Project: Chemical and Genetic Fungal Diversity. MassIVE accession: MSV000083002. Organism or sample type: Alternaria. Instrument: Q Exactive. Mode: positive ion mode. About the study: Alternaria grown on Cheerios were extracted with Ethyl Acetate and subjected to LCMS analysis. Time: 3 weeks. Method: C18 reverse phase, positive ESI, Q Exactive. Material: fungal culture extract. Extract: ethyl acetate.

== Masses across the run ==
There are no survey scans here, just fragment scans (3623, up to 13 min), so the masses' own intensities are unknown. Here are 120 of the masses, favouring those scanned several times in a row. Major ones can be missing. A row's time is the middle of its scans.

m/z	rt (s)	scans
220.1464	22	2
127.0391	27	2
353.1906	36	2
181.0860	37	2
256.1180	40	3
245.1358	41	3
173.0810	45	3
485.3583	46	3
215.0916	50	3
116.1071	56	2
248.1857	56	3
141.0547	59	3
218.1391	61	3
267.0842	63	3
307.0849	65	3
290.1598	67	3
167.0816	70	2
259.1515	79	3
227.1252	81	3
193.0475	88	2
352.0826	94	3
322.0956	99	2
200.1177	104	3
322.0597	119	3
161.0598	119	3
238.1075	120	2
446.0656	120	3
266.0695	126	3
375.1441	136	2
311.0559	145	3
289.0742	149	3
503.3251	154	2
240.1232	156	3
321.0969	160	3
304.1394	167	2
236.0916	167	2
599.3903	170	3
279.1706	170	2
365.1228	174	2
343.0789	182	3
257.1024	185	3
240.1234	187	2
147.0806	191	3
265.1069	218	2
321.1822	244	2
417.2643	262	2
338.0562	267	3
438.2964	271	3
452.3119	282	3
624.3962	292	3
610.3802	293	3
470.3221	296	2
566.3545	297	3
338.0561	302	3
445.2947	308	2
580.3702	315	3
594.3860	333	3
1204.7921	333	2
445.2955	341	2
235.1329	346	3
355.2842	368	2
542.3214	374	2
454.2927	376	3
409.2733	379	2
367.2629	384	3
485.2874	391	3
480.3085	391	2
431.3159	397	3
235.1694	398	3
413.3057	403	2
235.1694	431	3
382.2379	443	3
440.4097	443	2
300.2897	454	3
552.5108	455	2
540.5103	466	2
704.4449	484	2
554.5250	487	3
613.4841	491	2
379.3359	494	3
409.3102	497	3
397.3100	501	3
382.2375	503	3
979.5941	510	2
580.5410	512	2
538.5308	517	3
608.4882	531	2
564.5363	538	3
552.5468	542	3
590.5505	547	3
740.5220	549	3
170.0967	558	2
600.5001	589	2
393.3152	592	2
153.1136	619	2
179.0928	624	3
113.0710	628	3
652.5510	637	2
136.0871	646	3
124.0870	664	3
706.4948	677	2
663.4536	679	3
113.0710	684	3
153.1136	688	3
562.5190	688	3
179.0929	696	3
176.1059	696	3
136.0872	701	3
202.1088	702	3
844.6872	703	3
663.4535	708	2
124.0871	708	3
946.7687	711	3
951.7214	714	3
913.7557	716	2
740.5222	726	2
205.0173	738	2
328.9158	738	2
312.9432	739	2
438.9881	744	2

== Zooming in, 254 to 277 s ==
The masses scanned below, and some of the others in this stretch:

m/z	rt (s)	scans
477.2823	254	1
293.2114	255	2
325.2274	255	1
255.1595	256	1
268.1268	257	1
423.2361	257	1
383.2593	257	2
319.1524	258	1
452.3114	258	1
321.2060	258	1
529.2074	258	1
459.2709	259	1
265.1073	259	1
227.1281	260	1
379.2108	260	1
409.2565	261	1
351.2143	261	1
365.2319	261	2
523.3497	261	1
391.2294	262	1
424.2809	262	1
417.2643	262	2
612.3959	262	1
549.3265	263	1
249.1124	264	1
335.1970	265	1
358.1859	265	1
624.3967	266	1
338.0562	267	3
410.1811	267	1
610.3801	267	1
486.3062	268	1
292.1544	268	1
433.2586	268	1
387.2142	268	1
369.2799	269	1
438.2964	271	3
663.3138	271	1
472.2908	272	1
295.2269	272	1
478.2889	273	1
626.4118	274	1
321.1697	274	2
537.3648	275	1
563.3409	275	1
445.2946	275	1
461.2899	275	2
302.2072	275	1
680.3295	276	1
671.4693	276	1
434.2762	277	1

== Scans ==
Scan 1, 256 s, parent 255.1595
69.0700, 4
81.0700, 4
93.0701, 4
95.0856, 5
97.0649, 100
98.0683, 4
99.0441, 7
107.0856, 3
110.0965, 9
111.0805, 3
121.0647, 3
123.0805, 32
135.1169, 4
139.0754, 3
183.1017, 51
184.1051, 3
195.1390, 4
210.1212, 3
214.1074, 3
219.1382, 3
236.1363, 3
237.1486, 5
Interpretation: C14H23O4+; most likely C14H22O4 as [M+H]+. No structure assigned.
Annotated peaks:
- 95.0856 C7H11+ (loss of C7H12O4)
- 97.0649 C6H9O+ (loss of C8H14O3)
- 99.0441 C5H7O2+ (loss of C9H16O2)
- 123.0805 C8H11O+ (loss of C6H12O3)
- 183.1017 C10H15O3+ (loss of C4H8O)
- 237.1486 C14H21O3+ (loss of H2O)

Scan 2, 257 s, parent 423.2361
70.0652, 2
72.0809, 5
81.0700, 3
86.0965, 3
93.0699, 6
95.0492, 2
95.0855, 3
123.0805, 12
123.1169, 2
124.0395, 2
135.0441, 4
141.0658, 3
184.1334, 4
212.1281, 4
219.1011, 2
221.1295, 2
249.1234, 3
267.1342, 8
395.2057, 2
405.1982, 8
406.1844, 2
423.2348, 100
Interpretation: Losses from the precursor: C2H4 to 395.2057. By mass alone: 141.0658 C6H9N2O2+, 124.0395 C6H6NO2+, 123.1169 C9H15+, 123.0805 C8H11O+, 95.0855 C7H11+, 95.0492 C6H7O+, 93.0699 C7H9+, 86.0965 C5H12N+, 81.0700 C6H9+, 72.0809 C4H10N+, 70.0652 C4H8N+. Often a marker: 86.0965 (leucine or isoleucine immonium), 70.0652 (proline immonium); isomers are possible.

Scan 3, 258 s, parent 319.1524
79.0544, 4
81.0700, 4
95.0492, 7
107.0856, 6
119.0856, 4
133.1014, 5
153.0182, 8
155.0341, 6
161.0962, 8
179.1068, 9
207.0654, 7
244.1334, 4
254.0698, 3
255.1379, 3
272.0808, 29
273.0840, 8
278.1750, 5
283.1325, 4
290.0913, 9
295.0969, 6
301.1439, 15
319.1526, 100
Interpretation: C18H23O5+; most likely C18H22O5 as [M+H]+. No structure assigned.
Annotated peaks:
- 79.0544 C6H7+
- 81.0700 C6H9+
- 95.0492 C6H7O+
- 107.0856 C8H11+
- 119.0856 C9H11+
- 133.1014 C10H13+ (loss of C8H10O5)
- 153.0182 C7H5O4+ (loss of C11H18O)
- 155.0341 C7H7O4+ (loss of C11H16O)
- 161.0962 C11H13O+ (loss of C7H10O4)
- 179.1068 C11H15O2+ (loss of C7H8O3)
- 207.0654 C11H11O4+ (loss of C7H12O)
- 255.1379 C17H19O2+ (loss of CH2O2 + H2O)
- 283.1325 C18H19O3+ (loss of 2 H2O)
- 301.1439 C18H21O4+ (loss of H2O)
- 319.1526 precursor

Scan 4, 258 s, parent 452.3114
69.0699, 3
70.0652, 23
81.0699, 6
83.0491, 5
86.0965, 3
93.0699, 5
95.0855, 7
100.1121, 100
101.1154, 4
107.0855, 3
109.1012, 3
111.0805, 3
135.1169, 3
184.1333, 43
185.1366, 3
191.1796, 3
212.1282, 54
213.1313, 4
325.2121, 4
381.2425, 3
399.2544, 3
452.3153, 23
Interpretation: C24H42N3O5+; most likely C24H41N3O5 as [M+H]+. No structure assigned. Class: Peptidomimetics.
Annotated peaks:
- 70.0652 C4H8N+
- 81.0699 C6H9+
- 83.0491 C5H7O+
- 93.0699 C7H9+
- 95.0855 C7H11+
- 100.1121 C6H14N+
- 184.1333 C10H18NO2+
- 212.1282 C11H18NO3+
- 452.3153 precursor

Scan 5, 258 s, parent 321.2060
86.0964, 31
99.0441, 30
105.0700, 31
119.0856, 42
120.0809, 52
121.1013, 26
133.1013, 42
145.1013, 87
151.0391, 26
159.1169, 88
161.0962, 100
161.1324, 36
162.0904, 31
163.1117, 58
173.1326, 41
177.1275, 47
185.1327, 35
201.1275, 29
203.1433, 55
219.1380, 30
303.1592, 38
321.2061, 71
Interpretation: By mass alone: 173.1326 C13H17+, 163.1117 C11H15O+, 161.1324 C12H17+, 159.1169 C12H15+, 145.1013 C11H13+, 133.1013 C10H13+, 120.0809 C8H10N+, 119.0856 C9H11+, 105.0700 C8H9+, 99.0441 C5H7O2+, 86.0964 C5H12N+. Often a marker: 120.0809 (phenylalanine immonium), 86.0964 (leucine or isoleucine immonium); isomers are possible.

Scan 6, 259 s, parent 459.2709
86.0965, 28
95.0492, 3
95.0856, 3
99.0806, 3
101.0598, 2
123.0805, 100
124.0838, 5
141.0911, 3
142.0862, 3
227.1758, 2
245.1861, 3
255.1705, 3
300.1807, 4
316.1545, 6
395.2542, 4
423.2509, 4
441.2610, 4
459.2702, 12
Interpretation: Formula candidates: C22H39N2O8+, score 0.71. If right, neutral C22H38N2O8, [M+H]+. If C22H39N2O8+: fragment formulas: 123.0805 C8H11O+, 86.0965 C5H12N+.

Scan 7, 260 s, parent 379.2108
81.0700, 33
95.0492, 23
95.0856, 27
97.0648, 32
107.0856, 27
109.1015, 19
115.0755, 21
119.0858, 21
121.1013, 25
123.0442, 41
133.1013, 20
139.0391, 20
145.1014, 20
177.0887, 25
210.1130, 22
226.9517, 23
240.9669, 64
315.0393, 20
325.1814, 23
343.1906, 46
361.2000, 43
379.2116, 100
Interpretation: Tentative composition C21H31O6+.
Structure candidates for C21H30O6 [M+H]+, most likely first:
- CCCCCCCCCC(=CC1=C(C)C(=O)C(OC)=C(OC)C1=O)C(=O)O (0.12)
- not listed (0.88)
Annotated peaks:
- 81.0700 C6H9+
- 95.0492 C6H7O+
- 95.0856 C7H11+
- 97.0648 C6H9O+
- 107.0856 C8H11+
- 109.1015 C8H13+
- 115.0755 C6H11O2+
- 119.0858 C9H11+
- 123.0442 C7H7O2+
- 133.1013 C10H13+
- 139.0391 C7H7O3+
- 145.1014 C11H13+
- 343.1906 C21H27O4+ (loss of 2 H2O)
- 361.2000 C21H29O5+ (loss of H2O)
- 379.2116 precursor

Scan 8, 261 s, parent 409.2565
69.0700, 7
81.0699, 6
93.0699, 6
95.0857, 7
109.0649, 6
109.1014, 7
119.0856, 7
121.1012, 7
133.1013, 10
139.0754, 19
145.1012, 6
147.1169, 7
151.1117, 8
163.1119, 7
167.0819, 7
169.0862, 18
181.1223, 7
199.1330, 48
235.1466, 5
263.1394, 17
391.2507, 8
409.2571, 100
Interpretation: C21H38NaO6+; most likely C21H38O6 as [M+Na]+. No structure assigned. This ion alone may not settle the call.
Annotated peaks:
- 69.0700 C5H9+
- 81.0699 C6H9+
- 93.0699 C7H9+
- 95.0857 C7H11+
- 109.0649 C7H9O+
- 109.1014 C8H13+
- 119.0856 C9H11+
- 133.1013 C10H13+
- 139.0754 C8H11O2+
- 145.1012 C11H13+
- 147.1169 C11H15+
- 151.1117 C10H15O+
- 163.1119 C11H15O+
- 169.0862 C9H13O3+
- 181.1223 C11H17O2+
- 199.1330 C11H19O3+
- 409.2571 precursor

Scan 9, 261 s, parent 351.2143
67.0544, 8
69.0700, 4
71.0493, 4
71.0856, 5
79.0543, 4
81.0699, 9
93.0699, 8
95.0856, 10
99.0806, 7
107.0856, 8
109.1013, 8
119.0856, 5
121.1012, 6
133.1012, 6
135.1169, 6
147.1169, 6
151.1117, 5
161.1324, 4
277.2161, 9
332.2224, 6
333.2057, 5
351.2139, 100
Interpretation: C18H32NaO5+; most likely C18H32O5 as [M+Na]+. No structure assigned. A better scan would help confirm this.
Annotated peaks:
- 67.0544 C5H7+
- 69.0700 C5H9+
- 71.0493 C4H7O+
- 71.0856 C5H11+
- 79.0543 C6H7+
- 81.0699 C6H9+
- 93.0699 C7H9+
- 95.0856 C7H11+
- 99.0806 C6H11O+
- 107.0856 C8H11+
- 109.1013 C8H13+
- 119.0856 C9H11+
- 133.1012 C10H13+
- 135.1169 C10H15+
- 147.1169 C11H15+
- 151.1117 C10H15O+
- 161.1324 C12H17+
- 277.2161 C18H29O2+
- 351.2139 precursor

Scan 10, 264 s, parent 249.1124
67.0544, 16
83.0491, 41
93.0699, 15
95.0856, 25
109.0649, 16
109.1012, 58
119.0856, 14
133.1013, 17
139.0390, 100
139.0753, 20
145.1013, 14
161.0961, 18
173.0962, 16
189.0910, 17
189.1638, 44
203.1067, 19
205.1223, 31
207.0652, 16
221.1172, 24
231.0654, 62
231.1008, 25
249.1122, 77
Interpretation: Ion formula C14H17O4+; adduct and structure open.
Annotated peaks:
- 67.0544 C5H7+ (loss of C9H10O4)
- 83.0491 C5H7O+ (loss of C9H10O3)
- 93.0699 C7H9+ (loss of C7H8O4)
- 95.0856 C7H11+ (loss of C7H6O4)
- 109.0649 C7H9O+ (loss of C7H8O3)
- 109.1012 C8H13+ (loss of C6H4O4)
- 119.0856 C9H11+ (loss of C5H6O4)
- 133.1013 C10H13+ (loss of C4H4O4)
- 139.0390 C7H7O3+ (loss of C7H10O)
- 139.0753 C8H11O2+ (loss of C6H6O2)
- 145.1013 C11H13+ (loss of C3H4O4)
- 161.0961 C11H13O+ (loss of C3H4O3)
- 173.0962 C12H13O+ (loss of C2H4O3)
- 189.0910 C12H13O2+ (loss of C2H4O2)
- 203.1067 C13H15O2+ (loss of CH2O2)
- 205.1223 C13H17O2+ (loss of CO2)
- 207.0652 C11H11O4+ (loss of C3H6)
- 221.1172 C13H17O3+ (loss of CO)
- 231.1008 C14H15O3+ (loss of H2O)
- 249.1122 precursor

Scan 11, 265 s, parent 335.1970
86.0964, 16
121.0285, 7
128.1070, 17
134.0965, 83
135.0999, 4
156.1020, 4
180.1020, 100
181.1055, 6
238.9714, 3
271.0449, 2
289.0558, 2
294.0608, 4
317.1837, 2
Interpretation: C18H27N2O4+; most likely C18H26N2O4 as [M+H]+. No structure assigned. Class: Carboxylic acids and derivatives.
Structure candidates for C18H26N2O4 [M+H]+, most likely first:
- Simplicilliumtide H, CCC(C)C(NC(C)=O)C(=O)N(C)C(Cc1ccccc1)C(=O)O (0.24)
- CC(=O)NC(CC(C)C)C(=O)N(C)C(Cc1ccccc1)C(=O)O (in silico) (0.06)
- not listed (0.70)
Annotated peaks:
- 86.0964 C5H12N+
- 121.0285 C7H5O2+
- 128.1070 C7H14NO+
- 134.0965 C9H12N+
- 180.1020 C10H14NO2+ (loss of C8H13NO2)

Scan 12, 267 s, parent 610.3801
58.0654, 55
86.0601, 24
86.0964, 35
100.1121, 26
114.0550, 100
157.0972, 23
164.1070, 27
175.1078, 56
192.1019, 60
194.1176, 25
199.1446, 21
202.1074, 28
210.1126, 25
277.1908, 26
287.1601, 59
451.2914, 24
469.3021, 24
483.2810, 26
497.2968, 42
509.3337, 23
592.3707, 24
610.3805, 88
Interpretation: [M+H]+ of C30H51N5O8; a weak lead is Hydroxydestruxin B, CCC(C)C1NC(=O)C2CCCN2C(=O)C(CC(C)(C)O)OC(=O)CCNC(=O)C(C)N(C)C(=O)C(C(C)C)N(C)C1=O or something close to it. Class: Peptidomimetics.
Structure candidates for C30H51N5O8 [M+H]+, most likely first:
- Hydroxydestruxin B, CCC(C)C1NC(=O)C2CCCN2C(=O)C(CC(C)(C)O)OC(=O)CCNC(=O)C(C)N(C)C(=O)C(C(C)C)N(C)C1=O (0.26)
- not listed (0.74)
Annotated peaks:
- 58.0654 C3H8N+
- 86.0601 C4H8NO+
- 86.0964 C5H12N+
- 100.1121 C6H14N+
- 114.0550 C5H8NO2+
- 157.0972 C7H13N2O2+
- 164.1070 C10H14NO+
- 175.1078 C7H15N2O3+
- 192.1019 C11H14NO2+
- 194.1176 C11H16NO2+
- 199.1446 C10H19N2O2+
- 202.1074 C9H16NO4+
- 210.1126 C11H16NO3+
- 277.1908 C16H25N2O2+
- 287.1601 C13H23N2O5+
- 451.2914 C23H39N4O5+ (loss of C7H13NO3)
- 469.3021 C23H41N4O6+ (loss of C7H11NO2)
- 483.2810 C23H39N4O7+ (loss of C7H13NO)
- 497.2968 C24H41N4O7+ (loss of C6H11NO)
- 509.3337 C26H45N4O6+ (loss of C4H7NO2)
- 592.3707 C30H50N5O7+ (loss of H2O)
- 610.3805 precursor

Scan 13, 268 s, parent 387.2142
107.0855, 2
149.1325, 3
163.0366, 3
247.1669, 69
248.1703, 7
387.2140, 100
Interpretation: C21H32NaO5+; most likely C21H32O5 as [M+Na]+. No structure assigned.
Structure candidates for C21H32O5 [M+Na]+, most likely first:
- Talarolutin B, CC1CC(=O)C2=C(O1)OC1(C)CCC3C(C)(C)C(O)CC(O)C3(C)C1C2 (0.22)
- Tricycloalternarene 6a, CC(CCC(O)C(C)(C)O)C1=CCC2(C)OC3=C(CC12)C(=O)CCC3O (0.11)
- Tricycloalternarene E, CC(CO)CCCC(C)C1=CCC2(C)OC3=C(CC12O)C(=O)C(O)CC3 (0.11)
- Tricycloalternarene 6b, CC(CCC(O)C(C)(C)O)C1=CCC2(C)OC3=C(CC12)C(=O)C(O)CC3 (0.08)
- not listed (0.48)
Annotated peaks:
- 149.1325 C11H17+
- 247.1669 C14H24NaO2+ (loss of C7H8O3)
- 387.2140 precursor

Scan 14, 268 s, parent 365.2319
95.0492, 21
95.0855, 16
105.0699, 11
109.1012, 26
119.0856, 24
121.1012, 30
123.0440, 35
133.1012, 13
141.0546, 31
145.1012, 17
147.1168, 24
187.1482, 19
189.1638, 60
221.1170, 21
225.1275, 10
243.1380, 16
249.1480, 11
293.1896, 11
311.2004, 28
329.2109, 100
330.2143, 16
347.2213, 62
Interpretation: Ion formula C21H33O5+; adduct and structure open.
Annotated peaks:
- 95.0492 C6H7O+
- 95.0855 C7H11+
- 105.0699 C8H9+
- 109.1012 C8H13+
- 119.0856 C9H11+
- 123.0440 C7H7O2+
- 133.1012 C10H13+
- 141.0546 C7H9O3+
- 145.1012 C11H13+
- 147.1168 C11H15+
- 187.1482 C14H19+ (loss of C7H14O5)
- 189.1638 C14H21+ (loss of C7H12O5)
- 221.1170 C13H17O3+ (loss of C8H16O2)
- 249.1480 C15H21O3+ (loss of C6H12O2)
- 293.1896 C21H25O+
- 311.2004 C21H27O2+ (loss of 3 H2O)
- 329.2109 C21H29O3+ (loss of 2 H2O)
- 347.2213 C21H31O4+ (loss of H2O)

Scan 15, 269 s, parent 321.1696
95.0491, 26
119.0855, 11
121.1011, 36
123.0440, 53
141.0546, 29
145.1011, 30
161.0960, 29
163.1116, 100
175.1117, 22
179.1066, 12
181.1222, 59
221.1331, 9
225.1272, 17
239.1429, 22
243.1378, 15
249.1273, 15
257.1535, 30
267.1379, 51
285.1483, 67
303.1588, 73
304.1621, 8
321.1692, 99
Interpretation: C18H25O5+; most likely C18H24O5 as [M+H]+. No structure assigned.
Structure candidates for C18H24O5 [M+H]+, most likely first:
- CC12CCC3C(CCC4(O)C(O)C(=O)C=CC34O)C1CCC2=O (0.04)
- Tricycloalternarene L, CC(CCC(=O)O)C1=CCC2(C)OC3=C(CC12)C(=O)CCC3O (0.03)
- Tricycloalternarene a, CC(CCC(=O)O)C1=CCC2(C)OC3=C(CC12)C(=O)C(O)CC3 (0.03)
- not listed (0.90)
Annotated peaks:
- 95.0491 C6H7O+
- 119.0855 C9H11+
- 123.0440 C7H7O2+ (loss of C11H18O3)
- 141.0546 C7H9O3+ (loss of C11H16O2)
- 145.1011 C11H13+ (loss of C7H12O5)
- 161.0960 C11H13O+ (loss of C7H12O4)
- 163.1116 C11H15O+ (loss of C7H10O4)
- 175.1117 C12H15O+ (loss of C6H10O4)
- 179.1066 C11H15O2+ (loss of C7H10O3)
- 181.1222 C11H17O2+ (loss of C7H8O3)
- 221.1331 C17H17+
- 225.1272 C16H17O+
- 239.1429 C17H19O+
- 243.1378 C16H19O2+ (loss of C2H6O3)
- 249.1273 C18H17O+
- 257.1535 C17H21O2+ (loss of CH2O2 + H2O)
- 267.1379 C18H19O2+ (loss of 3 H2O)
- 285.1483 C18H21O3+ (loss of 2 H2O)
- 303.1588 C18H23O4+ (loss of H2O)
- 321.1692 precursor

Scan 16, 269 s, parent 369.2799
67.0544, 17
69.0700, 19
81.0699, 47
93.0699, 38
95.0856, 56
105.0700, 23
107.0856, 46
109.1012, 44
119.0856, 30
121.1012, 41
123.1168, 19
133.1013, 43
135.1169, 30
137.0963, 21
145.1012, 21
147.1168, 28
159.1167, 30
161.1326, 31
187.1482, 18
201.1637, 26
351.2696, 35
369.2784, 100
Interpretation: Ion formula C25H37O2+; adduct and structure open.
Annotated peaks:
- 67.0544 C5H7+
- 69.0700 C5H9+
- 81.0699 C6H9+
- 93.0699 C7H9+
- 95.0856 C7H11+
- 105.0700 C8H9+
- 107.0856 C8H11+
- 109.1012 C8H13+
- 119.0856 C9H11+
- 123.1168 C9H15+
- 133.1013 C10H13+
- 135.1169 C10H15+
- 137.0963 C9H13O+
- 145.1012 C11H13+
- 147.1168 C11H15+
- 159.1167 C12H15+
- 161.1326 C12H17+
- 187.1482 C14H19+ (loss of C11H18O2)
- 201.1637 C15H21+ (loss of C10H16O2)
- 351.2696 C25H35O+ (loss of H2O)
- 369.2784 precursor

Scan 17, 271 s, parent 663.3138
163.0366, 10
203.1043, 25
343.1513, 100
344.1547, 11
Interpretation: Elutes with scan 15, and the two masses fit one molecule, C18H24O5, as [M+H]+ there and [2M+Na]+ here. The ion is then C36H48NaO10+.
Annotated peaks:
- 163.0366 C7H8NaO3+
- 203.1043 C11H16NaO2+
- 343.1513 C18H24NaO5+

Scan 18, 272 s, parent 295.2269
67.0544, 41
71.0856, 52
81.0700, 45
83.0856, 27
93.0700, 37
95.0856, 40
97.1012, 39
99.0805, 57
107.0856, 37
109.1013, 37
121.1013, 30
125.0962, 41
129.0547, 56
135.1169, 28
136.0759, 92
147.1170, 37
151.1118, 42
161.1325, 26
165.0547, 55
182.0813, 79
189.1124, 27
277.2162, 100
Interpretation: Ion formula C18H31O3+; adduct and structure open.
Annotated peaks:
- 67.0544 C5H7+
- 71.0856 C5H11+
- 81.0700 C6H9+
- 83.0856 C6H11+
- 93.0700 C7H9+
- 95.0856 C7H11+
- 97.1012 C7H13+ (loss of C11H18O3)
- 99.0805 C6H11O+ (loss of C12H20O2)
- 107.0856 C8H11+ (loss of C10H20O3)
- 109.1013 C8H13+ (loss of C10H18O3)
- 125.0962 C8H13O+ (loss of C10H18O2)
- 129.0547 C6H9O3+ (loss of C12H22)
- 135.1169 C10H15+ (loss of C8H16O3)
- 147.1170 C11H15+ (loss of C7H16O3)
- 151.1118 C10H15O+ (loss of C8H16O2)
- 161.1325 C12H17+ (loss of C6H14O3)
- 277.2162 C18H29O2+ (loss of H2O)

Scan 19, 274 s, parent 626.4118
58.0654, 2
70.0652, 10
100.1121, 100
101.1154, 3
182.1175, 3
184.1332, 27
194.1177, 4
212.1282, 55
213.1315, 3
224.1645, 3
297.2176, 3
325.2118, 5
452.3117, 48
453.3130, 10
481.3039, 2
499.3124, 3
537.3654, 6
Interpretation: C31H56N5O8+; most likely C31H55N5O8 as [M+H]+. No structure assigned.
Annotated peaks:
- 70.0652 C4H8N+
- 100.1121 C6H14N+
- 184.1332 C10H18NO2+
- 212.1282 C11H18NO3+
- 325.2118 C17H29N2O4+
- 452.3117 C24H42N3O5+ (loss of C7H14N2O3)
- 537.3654 C28H49N4O6+ (loss of C3H7NO2)

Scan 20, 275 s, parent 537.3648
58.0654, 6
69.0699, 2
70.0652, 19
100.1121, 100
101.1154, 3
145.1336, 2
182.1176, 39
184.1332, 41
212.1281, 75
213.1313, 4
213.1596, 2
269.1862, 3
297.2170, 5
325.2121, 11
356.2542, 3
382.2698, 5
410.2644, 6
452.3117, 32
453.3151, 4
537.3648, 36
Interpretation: C28H49N4O6+; most likely C28H48N4O6 as [M+H]+. No structure assigned. Class: Peptidomimetics.
Annotated peaks:
- 58.0654 C3H8N+
- 70.0652 C4H8N+
- 100.1121 C6H14N+
- 182.1176 C10H16NO2+
- 184.1332 C10H18NO2+
- 212.1281 C11H18NO3+
- 297.2170 C16H29N2O3+
- 325.2121 C17H29N2O4+
- 382.2698 C20H36N3O4+ (loss of C8H13NO2)
- 410.2644 C21H36N3O5+ (loss of C7H13NO)
- 452.3117 C24H42N3O5+ (loss of C4H7NO)
- 537.3648 precursor

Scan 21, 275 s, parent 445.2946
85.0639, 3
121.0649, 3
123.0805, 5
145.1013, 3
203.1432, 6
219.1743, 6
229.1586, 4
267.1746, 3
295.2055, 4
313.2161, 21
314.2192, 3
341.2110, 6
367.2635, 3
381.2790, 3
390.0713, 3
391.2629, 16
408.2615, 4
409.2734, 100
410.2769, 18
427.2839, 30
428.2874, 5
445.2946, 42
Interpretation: Ion formula C27H41O5+; adduct and structure open.
Annotated peaks:
- 123.0805 C8H11O+
- 203.1432 C14H19O+
- 219.1743 C15H23O+
- 295.2055 C21H27O+ (loss of C6H14O4)
- 313.2161 C21H29O2+ (loss of C6H12O3)
- 341.2110 C22H29O3+ (loss of C5H12O2)
- 391.2629 C27H35O2+ (loss of 3 H2O)
- 409.2734 C27H37O3+ (loss of 2 H2O)
- 427.2839 C27H39O4+ (loss of H2O)
- 445.2946 precursor

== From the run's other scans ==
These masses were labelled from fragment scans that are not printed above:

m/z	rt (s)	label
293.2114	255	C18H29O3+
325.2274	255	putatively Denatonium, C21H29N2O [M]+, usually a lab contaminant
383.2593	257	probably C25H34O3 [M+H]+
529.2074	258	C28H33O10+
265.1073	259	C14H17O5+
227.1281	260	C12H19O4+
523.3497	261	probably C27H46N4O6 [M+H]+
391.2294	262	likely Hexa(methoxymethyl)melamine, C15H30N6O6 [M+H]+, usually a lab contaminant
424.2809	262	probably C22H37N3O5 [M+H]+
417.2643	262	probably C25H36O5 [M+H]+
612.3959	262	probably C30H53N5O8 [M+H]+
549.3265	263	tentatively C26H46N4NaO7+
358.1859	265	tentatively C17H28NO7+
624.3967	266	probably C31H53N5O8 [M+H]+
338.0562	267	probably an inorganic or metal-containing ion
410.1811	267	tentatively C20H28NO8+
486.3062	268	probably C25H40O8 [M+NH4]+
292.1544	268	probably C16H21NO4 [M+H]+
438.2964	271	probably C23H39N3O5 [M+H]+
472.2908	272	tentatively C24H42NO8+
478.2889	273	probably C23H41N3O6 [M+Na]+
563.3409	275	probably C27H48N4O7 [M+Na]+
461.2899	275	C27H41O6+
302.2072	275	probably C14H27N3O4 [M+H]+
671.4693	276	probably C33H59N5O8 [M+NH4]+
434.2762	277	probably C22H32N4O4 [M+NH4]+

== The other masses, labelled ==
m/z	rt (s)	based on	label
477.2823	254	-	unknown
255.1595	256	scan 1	probably C14H22O4 [M+H]+
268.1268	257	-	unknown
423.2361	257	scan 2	unknown
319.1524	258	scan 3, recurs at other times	probably C18H22O5 [M+H]+ (perhaps background, or a peak's tail)
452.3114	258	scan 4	probably C24H41N3O5 [M+H]+
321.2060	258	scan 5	unknown
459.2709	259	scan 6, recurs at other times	unknown (perhaps background, or a peak's tail)
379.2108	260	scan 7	tentatively C21H31O6+
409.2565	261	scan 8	probably C21H38O6 [M+Na]+
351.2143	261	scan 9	probably C18H32O5 [M+Na]+
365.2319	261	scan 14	C21H33O5+
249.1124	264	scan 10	C14H17O4+
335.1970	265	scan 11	probably C18H26N2O4 [M+H]+
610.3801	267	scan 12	tentatively Hydroxydestruxin B or an isomer, C30H51N5O8 [M+H]+
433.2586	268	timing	probably [M+H-2H2O]+ of the molecule that gives 486.3062 (C25H40O8)
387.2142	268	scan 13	probably C21H32O5 [M+Na]+
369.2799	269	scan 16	C25H37O2+
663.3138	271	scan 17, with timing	probably [2M+Na]+ of the molecule that gives 321.1697 (C18H24O5)
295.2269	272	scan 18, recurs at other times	C18H31O3+ (perhaps background, or a peak's tail)
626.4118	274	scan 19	probably C31H55N5O8 [M+H]+
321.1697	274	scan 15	probably C18H24O5 [M+H]+
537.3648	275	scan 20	probably C28H48N4O6 [M+H]+
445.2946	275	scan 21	C27H41O5+
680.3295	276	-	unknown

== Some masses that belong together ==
- At 268 s, 2 masses probably come from one molecule, C25H40O8: 486.3062 [M+NH4]+ and 433.2586 [M+H-2H2O]+.
- At 274 s, 2 masses probably come from one molecule, C18H24O5: 321.1697 [M+H]+ and 663.3138 [2M+Na]+.